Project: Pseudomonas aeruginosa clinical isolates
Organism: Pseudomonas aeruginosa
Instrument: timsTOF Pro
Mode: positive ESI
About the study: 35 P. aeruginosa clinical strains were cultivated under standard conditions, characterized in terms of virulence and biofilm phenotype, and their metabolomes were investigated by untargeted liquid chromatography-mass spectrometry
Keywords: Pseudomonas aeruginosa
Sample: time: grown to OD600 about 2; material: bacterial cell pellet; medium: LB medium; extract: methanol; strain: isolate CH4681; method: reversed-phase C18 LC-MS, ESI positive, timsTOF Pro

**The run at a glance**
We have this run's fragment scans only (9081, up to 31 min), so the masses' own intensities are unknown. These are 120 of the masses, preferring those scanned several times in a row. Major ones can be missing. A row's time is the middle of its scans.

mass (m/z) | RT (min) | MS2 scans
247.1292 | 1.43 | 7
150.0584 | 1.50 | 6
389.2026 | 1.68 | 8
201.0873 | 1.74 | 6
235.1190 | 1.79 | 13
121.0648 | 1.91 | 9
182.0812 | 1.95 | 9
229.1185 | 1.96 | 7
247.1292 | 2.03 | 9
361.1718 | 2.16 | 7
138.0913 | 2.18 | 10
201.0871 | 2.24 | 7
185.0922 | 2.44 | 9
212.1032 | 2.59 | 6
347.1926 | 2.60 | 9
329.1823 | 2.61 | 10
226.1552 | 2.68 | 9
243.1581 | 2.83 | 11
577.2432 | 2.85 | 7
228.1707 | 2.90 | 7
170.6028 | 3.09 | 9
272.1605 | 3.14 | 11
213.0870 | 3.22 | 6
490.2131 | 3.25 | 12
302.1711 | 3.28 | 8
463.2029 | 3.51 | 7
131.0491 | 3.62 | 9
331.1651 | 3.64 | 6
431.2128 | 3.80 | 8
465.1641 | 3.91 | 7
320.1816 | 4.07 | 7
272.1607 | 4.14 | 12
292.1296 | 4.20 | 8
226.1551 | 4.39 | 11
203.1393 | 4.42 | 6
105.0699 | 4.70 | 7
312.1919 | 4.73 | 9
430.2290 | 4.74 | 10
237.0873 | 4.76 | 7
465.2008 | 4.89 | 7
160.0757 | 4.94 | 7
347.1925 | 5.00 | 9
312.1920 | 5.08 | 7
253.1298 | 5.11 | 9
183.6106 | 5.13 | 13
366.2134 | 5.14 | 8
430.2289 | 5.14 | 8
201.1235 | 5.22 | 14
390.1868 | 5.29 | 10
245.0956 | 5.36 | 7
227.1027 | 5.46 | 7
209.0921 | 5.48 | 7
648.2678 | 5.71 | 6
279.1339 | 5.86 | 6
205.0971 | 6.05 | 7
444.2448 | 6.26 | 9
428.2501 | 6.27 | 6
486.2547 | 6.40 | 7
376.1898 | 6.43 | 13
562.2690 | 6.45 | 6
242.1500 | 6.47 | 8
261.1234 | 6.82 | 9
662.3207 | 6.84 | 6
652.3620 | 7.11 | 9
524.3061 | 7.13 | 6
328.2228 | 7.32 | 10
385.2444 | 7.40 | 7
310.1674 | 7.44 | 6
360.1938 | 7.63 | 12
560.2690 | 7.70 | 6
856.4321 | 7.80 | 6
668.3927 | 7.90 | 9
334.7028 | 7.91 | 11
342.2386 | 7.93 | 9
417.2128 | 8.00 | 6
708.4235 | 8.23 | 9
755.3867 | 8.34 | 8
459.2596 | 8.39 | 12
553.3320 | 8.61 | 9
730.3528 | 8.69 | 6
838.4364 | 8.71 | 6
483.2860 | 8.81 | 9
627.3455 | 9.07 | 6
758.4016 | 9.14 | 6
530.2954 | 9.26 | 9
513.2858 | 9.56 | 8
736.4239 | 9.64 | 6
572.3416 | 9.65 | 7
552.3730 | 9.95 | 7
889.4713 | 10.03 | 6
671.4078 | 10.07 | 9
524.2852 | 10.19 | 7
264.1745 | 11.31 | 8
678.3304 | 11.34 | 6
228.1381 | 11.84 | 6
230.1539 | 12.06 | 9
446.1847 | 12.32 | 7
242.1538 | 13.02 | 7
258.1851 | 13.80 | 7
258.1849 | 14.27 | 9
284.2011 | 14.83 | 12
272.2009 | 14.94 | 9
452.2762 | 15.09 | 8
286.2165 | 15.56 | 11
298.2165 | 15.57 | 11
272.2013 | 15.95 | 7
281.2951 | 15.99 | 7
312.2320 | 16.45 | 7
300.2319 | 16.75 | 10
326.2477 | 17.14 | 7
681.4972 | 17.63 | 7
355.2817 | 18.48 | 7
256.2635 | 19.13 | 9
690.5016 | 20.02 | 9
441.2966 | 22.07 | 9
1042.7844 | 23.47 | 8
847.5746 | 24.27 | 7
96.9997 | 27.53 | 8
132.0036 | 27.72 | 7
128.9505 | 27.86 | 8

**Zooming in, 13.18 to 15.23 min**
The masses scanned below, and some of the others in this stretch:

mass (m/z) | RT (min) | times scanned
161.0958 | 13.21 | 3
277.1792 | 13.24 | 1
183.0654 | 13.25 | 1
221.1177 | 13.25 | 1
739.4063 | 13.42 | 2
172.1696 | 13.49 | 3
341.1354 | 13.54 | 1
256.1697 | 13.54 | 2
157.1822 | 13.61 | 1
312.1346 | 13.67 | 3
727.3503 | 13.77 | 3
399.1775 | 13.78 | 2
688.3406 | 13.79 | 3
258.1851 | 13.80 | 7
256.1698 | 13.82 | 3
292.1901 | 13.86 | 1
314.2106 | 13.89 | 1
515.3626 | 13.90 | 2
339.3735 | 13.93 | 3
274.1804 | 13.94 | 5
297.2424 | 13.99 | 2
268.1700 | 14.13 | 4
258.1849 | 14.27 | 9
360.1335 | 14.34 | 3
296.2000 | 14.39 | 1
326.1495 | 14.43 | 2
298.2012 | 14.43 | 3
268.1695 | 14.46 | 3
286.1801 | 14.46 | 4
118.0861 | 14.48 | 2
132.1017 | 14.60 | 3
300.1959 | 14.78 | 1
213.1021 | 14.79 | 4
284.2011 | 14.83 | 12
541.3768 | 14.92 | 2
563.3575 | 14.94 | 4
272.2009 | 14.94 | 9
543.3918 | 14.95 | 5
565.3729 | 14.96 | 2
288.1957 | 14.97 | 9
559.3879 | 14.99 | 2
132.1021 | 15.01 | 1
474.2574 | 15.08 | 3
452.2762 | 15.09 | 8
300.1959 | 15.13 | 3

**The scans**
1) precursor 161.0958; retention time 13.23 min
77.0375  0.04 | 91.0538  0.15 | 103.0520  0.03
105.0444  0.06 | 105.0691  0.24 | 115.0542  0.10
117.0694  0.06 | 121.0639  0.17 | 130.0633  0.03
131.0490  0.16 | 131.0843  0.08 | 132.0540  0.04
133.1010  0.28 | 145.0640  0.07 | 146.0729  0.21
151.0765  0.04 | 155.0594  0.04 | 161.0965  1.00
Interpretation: The ion is C11H13O+.
Peak formulas, by exact mass: 91.0538: C7H7+ loss of C4H6O | 105.0691: C8H9+ loss of C3H4O | 115.0542: C9H7+ loss of C2H6O | 117.0694: C9H9+ loss of C2H4O | 121.0639: C8H9O+ loss of C3H4 | 131.0490: C9H7O+ loss of C2H6 | 133.1010: C10H13+ loss of CO | 145.0640: C10H9O+ loss of CH4 | 146.0729: C10H10O+• | 161.0965: precursor

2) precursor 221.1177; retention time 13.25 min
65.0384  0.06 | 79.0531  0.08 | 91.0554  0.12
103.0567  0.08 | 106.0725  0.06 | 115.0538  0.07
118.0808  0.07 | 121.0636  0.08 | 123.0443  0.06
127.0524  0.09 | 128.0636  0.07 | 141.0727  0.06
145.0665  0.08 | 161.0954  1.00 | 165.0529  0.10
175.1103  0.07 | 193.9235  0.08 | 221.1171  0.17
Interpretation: The ion is C13H17O3+.
Peak formulas, by exact mass: 65.0384: C5H5+ | 115.0538: C9H7+ | 123.0443: C7H7O2+ loss of C6H10O | 161.0954: C11H13O+ loss of C2H4O2 | 221.1171: precursor

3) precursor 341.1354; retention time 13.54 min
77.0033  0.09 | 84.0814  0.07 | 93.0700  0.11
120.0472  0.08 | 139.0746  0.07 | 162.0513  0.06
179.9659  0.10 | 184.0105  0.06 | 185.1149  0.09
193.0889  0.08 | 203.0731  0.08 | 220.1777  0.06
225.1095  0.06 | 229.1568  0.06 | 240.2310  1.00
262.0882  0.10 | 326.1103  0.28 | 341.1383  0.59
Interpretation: Low-mass fragments fit 93.0700 C7H9+.

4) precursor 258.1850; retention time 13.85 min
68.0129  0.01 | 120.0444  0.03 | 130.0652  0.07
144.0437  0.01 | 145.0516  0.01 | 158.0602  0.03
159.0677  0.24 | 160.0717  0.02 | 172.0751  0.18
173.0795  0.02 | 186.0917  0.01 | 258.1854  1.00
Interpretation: The ion is C17H24NO+.
Peak formulas, by exact mass: 120.0444: C7H6NO+ | 130.0652: C9H8N+ | 144.0437: C9H6NO+ | 158.0602: C10H8NO+ | 159.0677: C10H9NO+• | 172.0751: C11H10NO+ loss of C6H14 | 186.0917: C12H12NO+ loss of C5H12 | 258.1854: precursor

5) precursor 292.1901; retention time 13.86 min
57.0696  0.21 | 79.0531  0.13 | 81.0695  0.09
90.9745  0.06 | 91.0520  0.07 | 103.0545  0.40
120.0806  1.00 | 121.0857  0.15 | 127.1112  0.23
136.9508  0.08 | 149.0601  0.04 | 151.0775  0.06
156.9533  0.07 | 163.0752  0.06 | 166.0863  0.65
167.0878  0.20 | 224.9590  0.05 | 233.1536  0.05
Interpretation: Tentative: Phe-C8:0 (C17H25NO3, [M+H]+), CCCCCCCC(=O)NC(Cc1ccccc1)C(=O)O, or a close isomer.
Peak formulas, by exact mass: 57.0696: C4H9+ | 103.0545: C8H7+ | 120.0806: C8H10N+ | 127.1112: C8H15O+ | 149.0601: C9H9O2+ | 166.0863: C9H12NO2+

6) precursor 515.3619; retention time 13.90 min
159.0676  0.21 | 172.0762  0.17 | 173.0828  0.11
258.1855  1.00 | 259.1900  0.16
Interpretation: The ion is C34H47N2O2+. Likely class: Quinolines and derivatives.
Peak formulas, by exact mass: 159.0676: C10H9NO+• | 172.0762: C11H10NO+ | 173.0828: C11H11NO+• | 258.1855: C17H24NO+

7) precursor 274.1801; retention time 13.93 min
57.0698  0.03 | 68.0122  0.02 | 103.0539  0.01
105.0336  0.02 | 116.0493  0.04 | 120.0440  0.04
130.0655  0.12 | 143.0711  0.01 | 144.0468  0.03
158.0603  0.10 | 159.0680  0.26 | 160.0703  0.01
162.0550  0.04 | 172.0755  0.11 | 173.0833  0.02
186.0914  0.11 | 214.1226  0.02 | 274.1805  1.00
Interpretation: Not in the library, but it fragments like 2-Nonylquinolin-4(1h)-One (CCCCCCCCCc1cc(=O)c2ccccc2[nH]1) offset by +1.9793 = +O -CH2. (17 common, 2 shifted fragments) Likely C17H23NO2, observed as [M+H]+. The formula is firmer than the structure.
Peak formulas, by exact mass: 68.0122: C3H2NO+ | 103.0539: C8H7+ | 105.0336: C7H5O+ | 116.0493: C8H6N+ | 120.0440: C7H6NO+ | 130.0655: C9H8N+ | 158.0603: C10H8NO+ | 159.0680: C10H9NO+• | 162.0550: C9H8NO2+ | 172.0755: C11H10NO+ | 186.0914: C12H12NO+ loss of C5H12O | 274.1805: precursor

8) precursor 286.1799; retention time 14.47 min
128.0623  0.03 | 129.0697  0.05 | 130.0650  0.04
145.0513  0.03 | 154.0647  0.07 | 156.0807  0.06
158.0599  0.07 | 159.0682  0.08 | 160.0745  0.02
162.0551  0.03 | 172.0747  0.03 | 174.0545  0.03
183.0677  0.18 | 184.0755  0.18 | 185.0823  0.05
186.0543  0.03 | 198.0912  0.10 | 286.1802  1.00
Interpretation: [M+H]+ of C18H23NO2; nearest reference CCCCCC=CCc1c(C)c(O)c2ccccc2[n+]1[O-], or a close isomer.
Peak formulas, by exact mass: 130.0650: C9H8N+ | 145.0513: C9H7NO+• | 156.0807: C11H10N+ | 158.0599: C10H8NO+ | 159.0682: C10H9NO+• | 162.0551: C9H8NO2+ | 172.0747: C11H10NO+ | 174.0545: C10H8NO2+ | 183.0677: C12H9NO+• | 184.0755: C12H10NO+ | 186.0543: C11H8NO2+ | 198.0912: C13H12NO+ loss of C5H12O | 286.1802: precursor

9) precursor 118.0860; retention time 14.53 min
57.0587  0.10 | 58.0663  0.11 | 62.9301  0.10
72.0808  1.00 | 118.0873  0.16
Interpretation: The ion is C5H12NO2+. Likely class: Carboxylic acids and derivatives.
Peak formulas, by exact mass: 72.0808: C4H10N+ loss of CH2O2 | 118.0873: precursor

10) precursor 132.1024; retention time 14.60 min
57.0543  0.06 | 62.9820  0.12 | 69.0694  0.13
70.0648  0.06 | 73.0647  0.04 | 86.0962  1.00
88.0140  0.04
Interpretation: Ion C6H14NO2+, likely [M+H]+ of C6H13NO2; structure open.
Possible structures for C6H13NO2 [M+H]+ (probability): Isoleucine, CCC(C)C(N)C(=O)O, p=36% | not listed, p=64%
Peak formulas, by exact mass: 69.0694: C5H9+ loss of CH5NO2 | 70.0648: C4H8N+ loss of C2H6O2 | 86.0962: C5H12N+ loss of CH2O2

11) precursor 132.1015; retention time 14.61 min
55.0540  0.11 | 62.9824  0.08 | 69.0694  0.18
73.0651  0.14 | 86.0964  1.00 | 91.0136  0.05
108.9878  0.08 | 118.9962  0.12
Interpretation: Ion C6H14NO2+, likely [M+H]+ of C6H13NO2; structure open. Likely class: Carboxylic acids and derivatives.
Possible structures for C6H13NO2 [M+H]+ (probability): Leucine, CC(C)CC(N)C(=O)O, p=25% | Isoleucine, CCC(C)C(N)C(=O)O, p=8% | not listed, p=67%
Peak formulas, by exact mass: 55.0540: C4H7+ loss of C2H7NO2 | 69.0694: C5H9+ loss of CH5NO2 | 73.0651: C4H9O+ loss of C2H5NO | 86.0964: C5H12N+ loss of CH2O2

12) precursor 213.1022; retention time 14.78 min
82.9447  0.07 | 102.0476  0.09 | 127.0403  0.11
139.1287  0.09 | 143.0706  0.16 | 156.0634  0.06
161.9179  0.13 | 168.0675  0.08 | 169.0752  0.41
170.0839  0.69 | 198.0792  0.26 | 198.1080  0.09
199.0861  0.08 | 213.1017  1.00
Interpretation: Ion C13H13N2O+, likely [M+H]+ of C13H12N2O; structure open.
Possible structures for C13H12N2O [M+H]+ (probability): Harmine, COc1ccc2c(c1)[nH]c1c(C)nccc12, p=39% | 6-Methoxyharman, COc1ccc2[nH]c3c(C)nccc3c2c1, p=11% | not listed, p=50%
Peak formulas, by exact mass: 168.0675: C11H8N2+• | 169.0752: C11H9N2+ loss of C2H4O | 170.0839: C11H10N2+• | 198.0792: C12H10N2O+• | 199.0861: C12H11N2O+ loss of CH2 | 213.1017: precursor

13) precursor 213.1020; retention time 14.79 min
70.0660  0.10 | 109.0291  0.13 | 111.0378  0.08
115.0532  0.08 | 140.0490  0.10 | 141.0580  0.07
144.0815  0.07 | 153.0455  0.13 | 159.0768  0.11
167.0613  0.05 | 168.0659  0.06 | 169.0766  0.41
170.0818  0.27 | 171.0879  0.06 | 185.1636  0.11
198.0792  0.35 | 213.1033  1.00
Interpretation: Ion C13H13N2O+, likely [M+H]+ of C13H12N2O; structure open.
Possible structures for C13H12N2O [M+H]+ (probability): Harmine, COc1ccc2c(c1)[nH]c1c(C)nccc12, p=39% | 6-Methoxyharman, COc1ccc2[nH]c3c(C)nccc3c2c1, p=12% | 7-methoxy-1-methyl-2H-pyrido[3,4-b]indole, COc1ccc2c3cc[nH]c(C)c-3nc2c1, p=3% | not listed, p=46%
Peak formulas, by exact mass: 70.0660: C4H8N+ | 115.0532: C9H7+ loss of C4H6N2O | 140.0490: C10H6N+ loss of C3H7NO | 141.0580: C10H7N+• | 144.0815: C10H10N+ loss of C3H3NO | 167.0613: C11H7N2+ loss of C2H6O | 169.0766: C11H9N2+ loss of C2H4O | 198.0792: C12H10N2O+• | 213.1033: precursor

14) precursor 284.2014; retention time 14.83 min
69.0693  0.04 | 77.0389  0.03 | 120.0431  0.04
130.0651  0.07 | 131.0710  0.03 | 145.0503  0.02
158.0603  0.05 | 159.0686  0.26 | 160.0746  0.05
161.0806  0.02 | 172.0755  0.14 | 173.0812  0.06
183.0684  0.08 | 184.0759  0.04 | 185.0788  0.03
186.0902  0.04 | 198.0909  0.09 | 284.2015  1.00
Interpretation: Ion C19H26NO+, likely [M+H]+ of C19H25NO; structure open.
Peak formulas, by exact mass: 69.0693: C5H9+ | 77.0389: C6H5+ | 130.0651: C9H8N+ | 158.0603: C10H8NO+ | 159.0686: C10H9NO+• | 172.0755: C11H10NO+ | 184.0759: C12H10NO+ | 198.0909: C13H12NO+ loss of C6H14 | 284.2015: precursor

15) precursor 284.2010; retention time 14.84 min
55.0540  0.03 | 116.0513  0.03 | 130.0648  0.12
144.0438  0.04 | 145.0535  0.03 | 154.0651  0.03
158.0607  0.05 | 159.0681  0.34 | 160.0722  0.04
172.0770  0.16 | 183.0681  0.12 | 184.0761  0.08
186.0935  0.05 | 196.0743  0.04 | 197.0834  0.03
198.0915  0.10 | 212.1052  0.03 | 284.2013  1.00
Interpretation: Ion C19H26NO+, likely [M+H]+ of C19H25NO; structure open.
Peak formulas, by exact mass: 55.0540: C4H7+ | 130.0648: C9H8N+ | 144.0438: C9H6NO+ | 154.0651: C11H8N+ | 158.0607: C10H8NO+ | 159.0681: C10H9NO+• | 184.0761: C12H10NO+ | 198.0915: C13H12NO+ loss of C6H14 | 284.2013: precursor

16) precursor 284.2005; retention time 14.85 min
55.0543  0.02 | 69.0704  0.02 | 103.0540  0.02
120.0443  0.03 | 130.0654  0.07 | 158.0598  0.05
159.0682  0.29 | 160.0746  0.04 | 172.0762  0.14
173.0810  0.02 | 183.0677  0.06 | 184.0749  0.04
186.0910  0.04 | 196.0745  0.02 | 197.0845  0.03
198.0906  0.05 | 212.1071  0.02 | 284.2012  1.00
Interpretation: Ion C19H26NO+, likely [M+H]+ of C19H25NO; structure open.
Peak formulas, by exact mass: 55.0543: C4H7+ | 69.0704: C5H9+ | 103.0540: C8H7+ | 120.0443: C7H6NO+ | 130.0654: C9H8N+ | 158.0598: C10H8NO+ | 159.0682: C10H9NO+• | 172.0762: C11H10NO+ | 184.0749: C12H10NO+ | 186.0910: C12H12NO+ loss of C7H14 | 198.0906: C13H12NO+ loss of C6H14 | 212.1071: C14H14NO+ loss of C5H12 | 284.2012: precursor

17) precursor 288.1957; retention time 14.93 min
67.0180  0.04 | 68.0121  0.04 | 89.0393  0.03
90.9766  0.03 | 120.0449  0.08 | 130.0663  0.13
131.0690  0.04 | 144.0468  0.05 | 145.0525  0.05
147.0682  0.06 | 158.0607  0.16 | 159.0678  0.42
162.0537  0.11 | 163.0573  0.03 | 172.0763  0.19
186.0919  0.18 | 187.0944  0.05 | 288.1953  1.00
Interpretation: The ion is C18H26NO2+. Likely class: Quinolines and derivatives.
Peak formulas, by exact mass: 67.0180: C4H3O+ | 68.0121: C3H2NO+ | 89.0393: C7H5+ | 120.0449: C7H6NO+ | 145.0525: C9H7NO+• | 147.0682: C9H9NO+• | 158.0607: C10H8NO+ | 159.0678: C10H9NO+• | 172.0763: C11H10NO+ | 186.0919: C12H12NO+ | 288.1953: precursor

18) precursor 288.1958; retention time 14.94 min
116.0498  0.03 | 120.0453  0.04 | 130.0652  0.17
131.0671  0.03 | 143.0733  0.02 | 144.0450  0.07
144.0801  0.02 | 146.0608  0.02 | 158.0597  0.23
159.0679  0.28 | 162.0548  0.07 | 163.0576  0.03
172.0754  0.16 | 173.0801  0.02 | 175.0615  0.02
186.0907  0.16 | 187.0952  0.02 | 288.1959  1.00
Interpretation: The ion is C18H26NO2+. Likely class: Quinolines and derivatives.
Peak formulas, by exact mass: 116.0498: C8H6N+ | 120.0453: C7H6NO+ | 130.0652: C9H8N+ | 144.0450: C9H6NO+ | 144.0801: C10H10N+ | 146.0608: C9H8NO+ | 158.0597: C10H8NO+ | 159.0679: C10H9NO+• | 162.0548: C9H8NO2+ | 172.0754: C11H10NO+ | 186.0907: C12H12NO+ | 288.1959: precursor

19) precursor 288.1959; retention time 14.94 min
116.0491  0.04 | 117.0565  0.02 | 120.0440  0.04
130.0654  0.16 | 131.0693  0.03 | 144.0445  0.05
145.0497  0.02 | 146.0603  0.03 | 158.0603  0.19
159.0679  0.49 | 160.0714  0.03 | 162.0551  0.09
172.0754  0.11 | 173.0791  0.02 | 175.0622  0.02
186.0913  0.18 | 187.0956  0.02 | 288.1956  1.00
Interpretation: The ion is C18H26NO2+.
Peak formulas, by exact mass: 116.0491: C8H6N+ | 120.0440: C7H6NO+ | 130.0654: C9H8N+ | 144.0445: C9H6NO+ | 146.0603: C9H8NO+ | 158.0603: C10H8NO+ | 159.0679: C10H9NO+• | 162.0551: C9H8NO2+ | 172.0754: C11H10NO+ | 186.0913: C12H12NO+ | 288.1956: precursor

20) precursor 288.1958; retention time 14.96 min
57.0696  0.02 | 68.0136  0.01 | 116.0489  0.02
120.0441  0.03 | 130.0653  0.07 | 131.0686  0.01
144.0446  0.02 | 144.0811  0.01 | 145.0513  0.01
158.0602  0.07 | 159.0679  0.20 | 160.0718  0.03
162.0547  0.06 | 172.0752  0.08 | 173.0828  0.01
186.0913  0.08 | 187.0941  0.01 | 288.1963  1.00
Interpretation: The ion is C18H26NO2+. Likely class: Quinolines and derivatives.
Peak formulas, by exact mass: 57.0696: C4H9+ | 68.0136: C3H2NO+ | 116.0489: C8H6N+ | 120.0441: C7H6NO+ | 130.0653: C9H8N+ | 144.0446: C9H6NO+ | 144.0811: C10H10N+ | 158.0602: C10H8NO+ | 159.0679: C10H9NO+• | 162.0547: C9H8NO2+ | 172.0752: C11H10NO+ | 186.0913: C12H12NO+ | 288.1963: precursor

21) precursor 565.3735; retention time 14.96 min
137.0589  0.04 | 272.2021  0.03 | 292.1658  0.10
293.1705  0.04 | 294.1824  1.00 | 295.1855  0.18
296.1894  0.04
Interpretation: The ion is C36H50N2NaO2+.
Peak formulas, by exact mass: 294.1824: C18H25NNaO+

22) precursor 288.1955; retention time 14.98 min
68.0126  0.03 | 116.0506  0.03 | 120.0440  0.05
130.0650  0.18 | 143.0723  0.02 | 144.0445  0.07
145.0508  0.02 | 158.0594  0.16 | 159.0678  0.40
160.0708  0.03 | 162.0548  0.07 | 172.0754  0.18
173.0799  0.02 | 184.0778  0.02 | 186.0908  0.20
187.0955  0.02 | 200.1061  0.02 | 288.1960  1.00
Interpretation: The ion is C18H26NO2+.
Peak formulas, by exact mass: 68.0126: C3H2NO+ | 120.0440: C7H6NO+ | 130.0650: C9H8N+ | 144.0445: C9H6NO+ | 158.0594: C10H8NO+ | 159.0678: C10H9NO+• | 162.0548: C9H8NO2+ | 172.0754: C11H10NO+ | 186.0908: C12H12NO+ | 200.1061: C13H14NO+ loss of C5H12O | 288.1960: precursor

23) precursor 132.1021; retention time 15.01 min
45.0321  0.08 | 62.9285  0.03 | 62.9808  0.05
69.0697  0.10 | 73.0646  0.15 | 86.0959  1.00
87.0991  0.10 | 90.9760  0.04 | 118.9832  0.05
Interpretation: Ion C6H14NO2+, likely [M+H]+ of C6H13NO2; structure open.
Possible structures for C6H13NO2 [M+H]+ (probability): Leucine, CC(C)CC(N)C(=O)O, p=25% | Isoleucine, CCC(C)C(N)C(=O)O, p=8% | not listed, p=67%
Peak formulas, by exact mass: 69.0697: C5H9+ loss of CH5NO2 | 73.0646: C4H9O+ loss of C2H5NO | 86.0959: C5H12N+ loss of CH2O2

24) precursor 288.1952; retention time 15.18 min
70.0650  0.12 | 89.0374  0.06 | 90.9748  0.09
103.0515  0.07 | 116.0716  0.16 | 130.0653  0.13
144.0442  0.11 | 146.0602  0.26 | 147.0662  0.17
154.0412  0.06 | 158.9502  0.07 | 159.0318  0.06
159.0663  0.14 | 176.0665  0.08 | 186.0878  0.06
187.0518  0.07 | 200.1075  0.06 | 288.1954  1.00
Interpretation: The ion is C18H26NO2+. A better scan would help confirm this.

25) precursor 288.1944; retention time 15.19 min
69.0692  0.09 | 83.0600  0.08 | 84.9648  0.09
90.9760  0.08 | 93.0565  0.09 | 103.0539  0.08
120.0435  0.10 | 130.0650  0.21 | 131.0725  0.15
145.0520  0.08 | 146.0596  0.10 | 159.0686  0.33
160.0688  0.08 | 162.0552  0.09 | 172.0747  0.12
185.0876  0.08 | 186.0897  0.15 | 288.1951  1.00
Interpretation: Low-mass fragments fit 146.0596 C9H8NO+, 130.0650 C9H8N+, 103.0539 C8H7+, 83.0600 C4H7N2+. Commonly read as 130.0650 (indole methylene), though other structures fit.

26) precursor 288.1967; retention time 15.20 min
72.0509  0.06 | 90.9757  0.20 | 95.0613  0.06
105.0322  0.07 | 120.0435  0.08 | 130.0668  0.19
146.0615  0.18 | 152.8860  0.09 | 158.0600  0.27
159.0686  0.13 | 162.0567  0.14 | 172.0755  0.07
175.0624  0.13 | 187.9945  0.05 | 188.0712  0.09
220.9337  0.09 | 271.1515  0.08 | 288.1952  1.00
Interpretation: The ion is C18H26NO2+. A better scan would help confirm this.

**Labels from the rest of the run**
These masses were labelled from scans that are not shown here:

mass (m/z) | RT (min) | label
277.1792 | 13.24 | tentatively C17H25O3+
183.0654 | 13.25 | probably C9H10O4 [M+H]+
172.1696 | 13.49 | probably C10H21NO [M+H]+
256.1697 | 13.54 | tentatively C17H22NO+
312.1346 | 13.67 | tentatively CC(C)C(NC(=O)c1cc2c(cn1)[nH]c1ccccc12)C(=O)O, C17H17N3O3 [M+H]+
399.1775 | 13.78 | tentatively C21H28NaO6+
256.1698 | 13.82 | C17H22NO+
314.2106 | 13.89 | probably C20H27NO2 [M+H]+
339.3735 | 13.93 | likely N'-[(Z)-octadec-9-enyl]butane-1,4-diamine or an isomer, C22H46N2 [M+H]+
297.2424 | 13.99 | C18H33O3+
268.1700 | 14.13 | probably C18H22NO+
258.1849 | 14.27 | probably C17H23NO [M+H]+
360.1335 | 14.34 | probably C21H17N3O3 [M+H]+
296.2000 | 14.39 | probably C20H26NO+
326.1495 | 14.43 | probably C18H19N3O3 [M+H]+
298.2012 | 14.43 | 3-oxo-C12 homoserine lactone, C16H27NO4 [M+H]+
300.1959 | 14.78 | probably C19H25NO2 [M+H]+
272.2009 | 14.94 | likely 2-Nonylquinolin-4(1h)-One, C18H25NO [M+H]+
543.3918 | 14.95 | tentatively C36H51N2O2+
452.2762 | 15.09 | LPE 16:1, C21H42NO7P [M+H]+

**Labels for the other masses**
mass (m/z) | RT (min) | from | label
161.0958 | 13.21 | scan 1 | C11H13O+
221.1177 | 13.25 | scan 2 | C13H17O3+
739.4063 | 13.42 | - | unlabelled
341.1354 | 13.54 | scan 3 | unlabelled
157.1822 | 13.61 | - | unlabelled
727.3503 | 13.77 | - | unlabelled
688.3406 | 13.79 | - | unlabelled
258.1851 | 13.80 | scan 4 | C17H24NO+
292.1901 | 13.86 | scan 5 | tentatively Phe-C8:0 or an isomer, C17H25NO3 [M+H]+
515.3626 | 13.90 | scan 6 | C34H47N2O2+
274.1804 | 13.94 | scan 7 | probably C17H23NO2 [M+H]+
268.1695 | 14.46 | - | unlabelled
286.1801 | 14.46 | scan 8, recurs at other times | tentatively CCCCCC=CCc1c(C)c(O)c2ccccc2[n+]1[O-] or an isomer, C18H23NO2 [M+H]+ (perhaps background, or a peak's tail)
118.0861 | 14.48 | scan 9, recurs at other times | C5H12NO2+ (perhaps background, or a peak's tail)
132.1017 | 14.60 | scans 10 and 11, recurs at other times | probably C6H13NO2 [M+H]+ (perhaps background, or a peak's tail)
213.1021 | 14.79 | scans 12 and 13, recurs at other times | probably C13H12N2O [M+H]+ (perhaps background, or a peak's tail)
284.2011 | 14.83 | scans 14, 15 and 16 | probably C19H25NO [M+H]+
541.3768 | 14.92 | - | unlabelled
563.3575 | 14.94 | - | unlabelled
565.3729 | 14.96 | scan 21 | C36H50N2NaO2+
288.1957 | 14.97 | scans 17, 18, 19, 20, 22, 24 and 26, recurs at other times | C18H26NO2+ (perhaps background, or a peak's tail)
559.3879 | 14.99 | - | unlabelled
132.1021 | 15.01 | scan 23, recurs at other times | probably C6H13NO2 [M+H]+ (perhaps background, or a peak's tail)
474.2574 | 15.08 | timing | probably [M+Na]+ of the molecule that gives 452.2762 (LPE 16:1)
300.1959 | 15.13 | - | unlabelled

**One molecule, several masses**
- At 15.09 min, 2 masses probably come from one molecule, LPE 16:1 (C21H42NO7P): 452.2762 [M+H]+ and 474.2574 [M+Na]+.